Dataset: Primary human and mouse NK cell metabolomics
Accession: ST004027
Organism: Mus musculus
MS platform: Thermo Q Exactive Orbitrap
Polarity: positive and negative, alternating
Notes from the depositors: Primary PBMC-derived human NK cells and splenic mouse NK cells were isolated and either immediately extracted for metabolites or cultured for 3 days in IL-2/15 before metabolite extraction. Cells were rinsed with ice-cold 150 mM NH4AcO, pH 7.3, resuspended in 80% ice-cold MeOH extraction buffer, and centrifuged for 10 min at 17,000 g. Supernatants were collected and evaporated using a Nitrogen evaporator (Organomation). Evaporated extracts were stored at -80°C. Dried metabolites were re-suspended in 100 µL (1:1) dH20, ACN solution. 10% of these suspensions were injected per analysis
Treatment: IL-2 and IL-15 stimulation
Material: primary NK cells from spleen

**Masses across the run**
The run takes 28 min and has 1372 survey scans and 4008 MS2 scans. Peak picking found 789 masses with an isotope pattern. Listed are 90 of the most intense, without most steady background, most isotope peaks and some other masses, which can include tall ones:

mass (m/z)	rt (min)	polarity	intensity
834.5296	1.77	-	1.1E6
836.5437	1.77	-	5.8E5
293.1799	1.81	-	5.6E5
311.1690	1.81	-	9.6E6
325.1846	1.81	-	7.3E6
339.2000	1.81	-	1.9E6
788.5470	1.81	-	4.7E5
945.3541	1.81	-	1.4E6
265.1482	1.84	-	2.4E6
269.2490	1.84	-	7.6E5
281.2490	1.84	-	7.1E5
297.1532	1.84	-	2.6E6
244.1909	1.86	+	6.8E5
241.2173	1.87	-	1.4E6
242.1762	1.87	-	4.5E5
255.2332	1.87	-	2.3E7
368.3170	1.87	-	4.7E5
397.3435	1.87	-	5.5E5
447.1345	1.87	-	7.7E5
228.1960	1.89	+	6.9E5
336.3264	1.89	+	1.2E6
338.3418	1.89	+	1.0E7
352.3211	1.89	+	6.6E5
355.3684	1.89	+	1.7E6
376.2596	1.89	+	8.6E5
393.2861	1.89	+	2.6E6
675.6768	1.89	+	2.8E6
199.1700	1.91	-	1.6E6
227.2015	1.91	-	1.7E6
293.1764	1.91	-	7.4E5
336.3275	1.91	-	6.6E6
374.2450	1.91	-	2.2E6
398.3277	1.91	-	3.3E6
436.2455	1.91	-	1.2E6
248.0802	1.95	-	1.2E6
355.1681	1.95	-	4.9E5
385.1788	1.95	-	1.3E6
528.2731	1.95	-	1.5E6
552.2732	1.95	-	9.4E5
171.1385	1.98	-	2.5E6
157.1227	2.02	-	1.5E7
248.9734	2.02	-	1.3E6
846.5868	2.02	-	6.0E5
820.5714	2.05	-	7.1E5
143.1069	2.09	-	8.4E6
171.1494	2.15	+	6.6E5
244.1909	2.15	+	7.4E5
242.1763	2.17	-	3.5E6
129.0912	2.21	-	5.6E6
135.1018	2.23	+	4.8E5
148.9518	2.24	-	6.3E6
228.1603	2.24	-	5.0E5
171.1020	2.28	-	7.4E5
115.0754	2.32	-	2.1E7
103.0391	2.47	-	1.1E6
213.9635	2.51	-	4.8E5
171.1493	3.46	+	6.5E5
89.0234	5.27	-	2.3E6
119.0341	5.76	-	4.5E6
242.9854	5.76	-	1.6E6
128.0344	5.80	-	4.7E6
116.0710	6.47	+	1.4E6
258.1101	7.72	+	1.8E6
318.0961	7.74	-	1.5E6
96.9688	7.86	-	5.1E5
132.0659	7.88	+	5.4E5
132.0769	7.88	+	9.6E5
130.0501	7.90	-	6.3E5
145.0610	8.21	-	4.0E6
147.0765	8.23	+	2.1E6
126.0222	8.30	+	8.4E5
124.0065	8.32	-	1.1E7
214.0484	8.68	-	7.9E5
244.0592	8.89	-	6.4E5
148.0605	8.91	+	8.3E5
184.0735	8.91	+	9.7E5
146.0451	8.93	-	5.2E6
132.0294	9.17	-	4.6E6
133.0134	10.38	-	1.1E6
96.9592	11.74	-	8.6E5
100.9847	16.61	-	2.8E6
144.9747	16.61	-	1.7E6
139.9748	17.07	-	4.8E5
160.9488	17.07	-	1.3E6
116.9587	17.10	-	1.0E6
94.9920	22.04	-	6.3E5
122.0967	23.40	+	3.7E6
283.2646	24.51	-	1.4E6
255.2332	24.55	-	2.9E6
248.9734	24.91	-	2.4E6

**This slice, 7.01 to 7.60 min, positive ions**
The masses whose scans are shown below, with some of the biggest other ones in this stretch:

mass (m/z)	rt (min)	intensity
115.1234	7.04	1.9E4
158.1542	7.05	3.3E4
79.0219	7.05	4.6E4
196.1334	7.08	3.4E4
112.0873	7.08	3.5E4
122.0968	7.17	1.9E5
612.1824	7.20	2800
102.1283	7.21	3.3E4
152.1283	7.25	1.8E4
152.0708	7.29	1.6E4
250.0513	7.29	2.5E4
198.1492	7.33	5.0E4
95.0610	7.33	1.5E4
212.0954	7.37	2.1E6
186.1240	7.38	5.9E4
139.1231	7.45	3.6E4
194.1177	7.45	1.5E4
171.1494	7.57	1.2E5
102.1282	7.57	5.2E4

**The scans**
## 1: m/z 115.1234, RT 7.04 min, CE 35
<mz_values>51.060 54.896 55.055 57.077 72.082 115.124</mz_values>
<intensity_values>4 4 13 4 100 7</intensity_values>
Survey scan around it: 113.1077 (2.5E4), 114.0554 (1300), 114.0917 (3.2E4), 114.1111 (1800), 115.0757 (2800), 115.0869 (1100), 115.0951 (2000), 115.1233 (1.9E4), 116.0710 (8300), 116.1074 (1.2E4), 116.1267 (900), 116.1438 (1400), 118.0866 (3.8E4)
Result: Assigned product ions: 72.082 C4H10N+, 55.055 C4H7+. The ion is C6H15N2+.
Chance of each structure for C6H14N2 [M+H]+: 1-ethylpiperazine, CCN1CCNCC1: 8% | 1,2-diethyl-3-methyldiaziridine, CCN1C(C)N1CC: 4% | not listed: 88%

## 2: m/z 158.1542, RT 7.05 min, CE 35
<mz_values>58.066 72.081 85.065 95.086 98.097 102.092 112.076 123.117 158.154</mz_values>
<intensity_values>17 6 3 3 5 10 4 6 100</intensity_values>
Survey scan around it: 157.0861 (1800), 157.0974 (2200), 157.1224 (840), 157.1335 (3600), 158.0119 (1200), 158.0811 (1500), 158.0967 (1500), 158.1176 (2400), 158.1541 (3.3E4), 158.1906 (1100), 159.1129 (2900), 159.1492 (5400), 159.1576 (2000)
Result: Assigned ions: 102.092 C5H12NO+, 58.066 C3H8N+. [M+H]+ of C9H19NO, probably 2,2,6,6-Tetramethyl-4-piperidinol, CC1(C)CC(O)CC(C)(C)N1.
Chance of each structure for C9H19NO [M+H]+: 2,2,6,6-Tetramethyl-4-piperidinol, CC1(C)CC(O)CC(C)(C)N1: 73% | not listed: 27%

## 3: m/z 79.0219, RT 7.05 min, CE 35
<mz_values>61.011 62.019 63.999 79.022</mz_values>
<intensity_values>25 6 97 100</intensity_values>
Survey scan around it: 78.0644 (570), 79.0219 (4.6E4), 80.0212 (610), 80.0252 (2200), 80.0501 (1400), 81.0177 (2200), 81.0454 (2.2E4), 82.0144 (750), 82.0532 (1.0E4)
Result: Tentatively Dimethyl sulfoxide, C[S+](C)[O-] or a related isomer (C2H6OS, [M+H]+).
Chance of each structure for C2H6OS [M+H]+: Dimethyl sulfoxide, C[S+](C)[O-]: 9% | 2-Mercaptoethanol, OCCS: 4% | not listed: 87%

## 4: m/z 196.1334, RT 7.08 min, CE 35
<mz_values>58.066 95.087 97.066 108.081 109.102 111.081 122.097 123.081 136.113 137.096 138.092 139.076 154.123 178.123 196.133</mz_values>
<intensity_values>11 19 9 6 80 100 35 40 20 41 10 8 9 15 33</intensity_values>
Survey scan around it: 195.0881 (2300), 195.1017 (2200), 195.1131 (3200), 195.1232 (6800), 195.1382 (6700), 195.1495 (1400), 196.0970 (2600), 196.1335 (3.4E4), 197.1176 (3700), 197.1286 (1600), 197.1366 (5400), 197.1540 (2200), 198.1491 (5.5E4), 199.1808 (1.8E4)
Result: Peaks explained: 137.096 C9H13O+, 136.113 C9H14N+, 123.081 C8H11O+, 122.097 C8H12N+, 111.081 C7H11O+, 109.102 C8H13+. The ion is C11H18NO2+.

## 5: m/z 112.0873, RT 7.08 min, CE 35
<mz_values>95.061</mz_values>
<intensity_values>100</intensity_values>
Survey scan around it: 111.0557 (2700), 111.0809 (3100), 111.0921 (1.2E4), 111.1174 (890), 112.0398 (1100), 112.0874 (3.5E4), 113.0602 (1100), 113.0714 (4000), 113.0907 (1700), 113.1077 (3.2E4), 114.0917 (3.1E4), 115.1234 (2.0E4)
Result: Ion C5H10N3+, likely [M+H]+ of C5H9N3; structure open.

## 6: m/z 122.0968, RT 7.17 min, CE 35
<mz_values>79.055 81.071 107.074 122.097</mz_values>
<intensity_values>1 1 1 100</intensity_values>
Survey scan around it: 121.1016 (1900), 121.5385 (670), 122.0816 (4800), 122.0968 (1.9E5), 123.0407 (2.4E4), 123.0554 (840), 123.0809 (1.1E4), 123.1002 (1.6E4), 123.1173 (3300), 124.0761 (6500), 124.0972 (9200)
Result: Fragments: 81.071 C6H9+, 79.055 C6H7+. The ion is C8H12N+. Likely class: Pyridines and derivatives.

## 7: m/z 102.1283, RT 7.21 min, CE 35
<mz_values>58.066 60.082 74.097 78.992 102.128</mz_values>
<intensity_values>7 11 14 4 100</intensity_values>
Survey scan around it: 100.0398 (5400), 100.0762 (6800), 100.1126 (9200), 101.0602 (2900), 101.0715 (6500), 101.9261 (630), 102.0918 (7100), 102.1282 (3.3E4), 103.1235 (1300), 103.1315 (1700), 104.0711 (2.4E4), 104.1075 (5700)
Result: Assigned ions: 74.097 C4H12N+, 60.082 C3H10N+, 58.066 C3H8N+. The ion is C6H16N+. Likely class: Organonitrogen compounds.

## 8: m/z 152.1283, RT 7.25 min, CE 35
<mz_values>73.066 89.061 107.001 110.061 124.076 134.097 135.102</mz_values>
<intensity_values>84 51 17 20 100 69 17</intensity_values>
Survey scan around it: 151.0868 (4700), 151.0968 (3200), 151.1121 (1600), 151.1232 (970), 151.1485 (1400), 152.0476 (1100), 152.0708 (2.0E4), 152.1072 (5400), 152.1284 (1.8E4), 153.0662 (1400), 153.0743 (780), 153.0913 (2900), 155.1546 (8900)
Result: Peaks explained: 89.061 C4H9O2+, 73.066 C4H9O+. The ion is C6H18NO3+. The spectrum may be mixed.

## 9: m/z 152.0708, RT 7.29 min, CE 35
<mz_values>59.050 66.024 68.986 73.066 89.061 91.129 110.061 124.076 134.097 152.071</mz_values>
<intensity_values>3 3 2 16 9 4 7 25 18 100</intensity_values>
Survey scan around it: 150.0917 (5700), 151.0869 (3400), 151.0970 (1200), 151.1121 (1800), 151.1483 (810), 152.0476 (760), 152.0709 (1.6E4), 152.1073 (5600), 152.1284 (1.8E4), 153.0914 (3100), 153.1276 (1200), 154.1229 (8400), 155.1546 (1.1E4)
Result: Fragments: 124.076 C7H10NO+, 110.061 C6H8NO+, 59.050 C3H7O+. The ion is C8H10NO2+. The spectrum may be mixed.

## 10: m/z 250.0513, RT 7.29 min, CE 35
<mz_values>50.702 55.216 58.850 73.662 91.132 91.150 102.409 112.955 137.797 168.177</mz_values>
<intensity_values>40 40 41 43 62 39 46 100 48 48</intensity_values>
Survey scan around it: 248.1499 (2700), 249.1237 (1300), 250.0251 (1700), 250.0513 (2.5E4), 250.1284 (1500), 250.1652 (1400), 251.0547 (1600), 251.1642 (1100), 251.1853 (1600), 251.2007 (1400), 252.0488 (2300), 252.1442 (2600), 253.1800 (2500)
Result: The ion is C7H17KNO4S+. Another ion of the same compound would help confirm this. Much of the strong signal is not assigned to this ion.

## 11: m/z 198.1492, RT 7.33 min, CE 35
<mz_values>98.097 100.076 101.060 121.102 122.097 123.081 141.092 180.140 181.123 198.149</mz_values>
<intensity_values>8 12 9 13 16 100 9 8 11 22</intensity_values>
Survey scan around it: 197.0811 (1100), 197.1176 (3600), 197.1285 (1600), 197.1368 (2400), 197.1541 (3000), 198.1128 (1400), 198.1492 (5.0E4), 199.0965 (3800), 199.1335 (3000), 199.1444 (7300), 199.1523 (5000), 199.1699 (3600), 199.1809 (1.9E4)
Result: Fragment formulas: 123.081 C8H11O+, 122.097 C8H12N+. The ion is C11H20NO2+.

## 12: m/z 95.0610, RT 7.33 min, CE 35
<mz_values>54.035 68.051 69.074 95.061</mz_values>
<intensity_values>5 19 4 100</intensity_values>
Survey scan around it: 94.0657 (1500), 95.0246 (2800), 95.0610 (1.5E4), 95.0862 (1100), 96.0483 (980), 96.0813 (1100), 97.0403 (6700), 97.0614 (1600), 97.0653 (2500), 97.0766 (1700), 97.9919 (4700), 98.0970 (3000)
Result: Assigned ions: 68.051 C4H6N+, 54.035 C3H4N+. Ion C5H7N2+, likely [M+H]+ of C5H6N2; structure open.
Chance of each structure for C5H6N2 [M+H]+: 2-methylpyrazine, Cc1cnccn1: 41% | 1-Vinylimidazole, C=Cn1ccnc1: 11% | 3-Pyridinamine, Nc1cccnc1: 8% | not listed: 40%

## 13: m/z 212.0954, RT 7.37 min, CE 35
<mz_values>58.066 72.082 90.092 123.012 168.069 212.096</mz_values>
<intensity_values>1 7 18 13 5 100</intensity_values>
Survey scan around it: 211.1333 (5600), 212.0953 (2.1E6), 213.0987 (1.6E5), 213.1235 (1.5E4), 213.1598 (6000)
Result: Fragments: 123.012 C3H7O3S+, 90.092 C4H12NO+. The ion is C7H18NO4S+. Likely class: Organic sulfonic acids and derivatives.

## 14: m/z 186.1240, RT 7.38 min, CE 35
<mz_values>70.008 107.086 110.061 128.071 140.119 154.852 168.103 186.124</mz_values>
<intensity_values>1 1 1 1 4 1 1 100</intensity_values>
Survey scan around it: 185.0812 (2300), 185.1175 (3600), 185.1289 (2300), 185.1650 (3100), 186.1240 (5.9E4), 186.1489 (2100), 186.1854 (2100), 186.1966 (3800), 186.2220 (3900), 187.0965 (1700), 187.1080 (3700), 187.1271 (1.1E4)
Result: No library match. Ranked ion formulas (unconfirmed): C8H16N3O2+, score 0.54. The first would be C8H15N3O2 as [M+H]+. If C8H16N3O2+: assigned product ions: 140.119 C7H14N3+, 128.071 C6H10NO2+, 110.061 C6H8NO+. Mass differences fit CH2O2 to 140.119.

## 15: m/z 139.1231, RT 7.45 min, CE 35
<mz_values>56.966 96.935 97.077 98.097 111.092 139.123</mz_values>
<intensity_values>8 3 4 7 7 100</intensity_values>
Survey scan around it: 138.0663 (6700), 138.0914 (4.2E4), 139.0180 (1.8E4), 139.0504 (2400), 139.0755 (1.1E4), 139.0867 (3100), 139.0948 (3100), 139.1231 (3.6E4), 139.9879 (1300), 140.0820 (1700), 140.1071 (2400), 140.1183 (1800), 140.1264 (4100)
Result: The ion is C8H15N2+. The spectrum may be mixed.

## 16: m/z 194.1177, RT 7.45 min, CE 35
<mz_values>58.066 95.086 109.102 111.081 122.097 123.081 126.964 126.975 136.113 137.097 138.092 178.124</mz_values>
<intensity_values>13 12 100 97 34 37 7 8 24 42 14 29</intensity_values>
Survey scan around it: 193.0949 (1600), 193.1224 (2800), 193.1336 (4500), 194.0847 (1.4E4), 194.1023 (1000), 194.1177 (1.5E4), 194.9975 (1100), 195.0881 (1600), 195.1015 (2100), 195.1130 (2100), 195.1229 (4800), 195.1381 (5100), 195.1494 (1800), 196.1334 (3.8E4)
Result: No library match. No confident formula. Low-mass fragments fit 58.066 C3H8N+. The spectrum may be mixed.

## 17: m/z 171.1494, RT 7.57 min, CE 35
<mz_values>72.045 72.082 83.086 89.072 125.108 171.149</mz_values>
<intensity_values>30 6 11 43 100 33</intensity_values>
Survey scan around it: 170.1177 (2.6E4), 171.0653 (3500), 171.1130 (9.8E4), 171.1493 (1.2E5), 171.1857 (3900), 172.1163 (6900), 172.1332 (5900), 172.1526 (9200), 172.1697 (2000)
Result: Assigned product ions: 125.108 C7H13N2+, 89.072 C3H9N2O+, 83.086 C6H11+, 72.045 C3H6NO+. Ion C9H19N2O+, likely [M+H]+ of C9H18N2O; structure open. The spectrum may be mixed.

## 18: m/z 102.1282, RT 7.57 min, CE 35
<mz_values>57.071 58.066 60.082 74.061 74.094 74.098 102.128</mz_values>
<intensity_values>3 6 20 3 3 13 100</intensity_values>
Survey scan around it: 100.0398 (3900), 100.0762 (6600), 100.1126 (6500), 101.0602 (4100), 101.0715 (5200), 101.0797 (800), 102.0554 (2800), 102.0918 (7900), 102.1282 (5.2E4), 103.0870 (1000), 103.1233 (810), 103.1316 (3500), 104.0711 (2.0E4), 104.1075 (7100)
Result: Fragment formulas: 74.098 C4H12N+, 60.082 C3H10N+, 58.066 C3H8N+. The ion is C6H16N+. Likely class: Organonitrogen compounds.

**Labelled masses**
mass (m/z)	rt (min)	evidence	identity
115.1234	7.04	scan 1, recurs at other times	C6H15N2+ (perhaps background, or a peak's tail)
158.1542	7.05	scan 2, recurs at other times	likely 2,2,6,6-Tetramethyl-4-piperidinol, C9H19NO [M+H]+, usually a lab contaminant (perhaps background, or a peak's tail)
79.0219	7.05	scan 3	tentatively Dimethyl sulfoxide or an isomer, C2H6OS [M+H]+, usually a lab contaminant
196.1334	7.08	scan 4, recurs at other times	C11H18NO2+ (perhaps background, or a peak's tail)
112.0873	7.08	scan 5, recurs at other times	probably C5H9N3 [M+H]+ (perhaps background, or a peak's tail)
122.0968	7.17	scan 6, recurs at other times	C8H12N+ (perhaps background, or a peak's tail)
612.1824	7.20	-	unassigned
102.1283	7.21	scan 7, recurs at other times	C6H16N+ (perhaps background, or a peak's tail)
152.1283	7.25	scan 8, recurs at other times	probably C6H18NO3+ (the spectrum may be mixed) (perhaps background, or a peak's tail)
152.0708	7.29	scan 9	probably C8H10NO2+ (the spectrum may be mixed)
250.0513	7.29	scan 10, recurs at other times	probably C7H17KNO4S+ (the spectrum may be mixed) (perhaps background, or a peak's tail)
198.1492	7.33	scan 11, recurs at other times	C11H20NO2+ (perhaps background, or a peak's tail)
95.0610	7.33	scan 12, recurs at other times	probably C5H6N2 [M+H]+ (perhaps background, or a peak's tail)
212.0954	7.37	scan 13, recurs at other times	C7H18NO4S+ (perhaps background, or a peak's tail)
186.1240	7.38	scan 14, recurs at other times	unassigned (perhaps background, or a peak's tail)
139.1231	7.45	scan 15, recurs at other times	C8H15N2+ (the spectrum may be mixed) (perhaps background, or a peak's tail)
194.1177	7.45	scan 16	unassigned
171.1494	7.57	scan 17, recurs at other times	probably C9H18N2O [M+H]+ (the spectrum may be mixed) (perhaps background, or a peak's tail)
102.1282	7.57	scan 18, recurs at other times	C6H16N+ (perhaps background, or a peak's tail)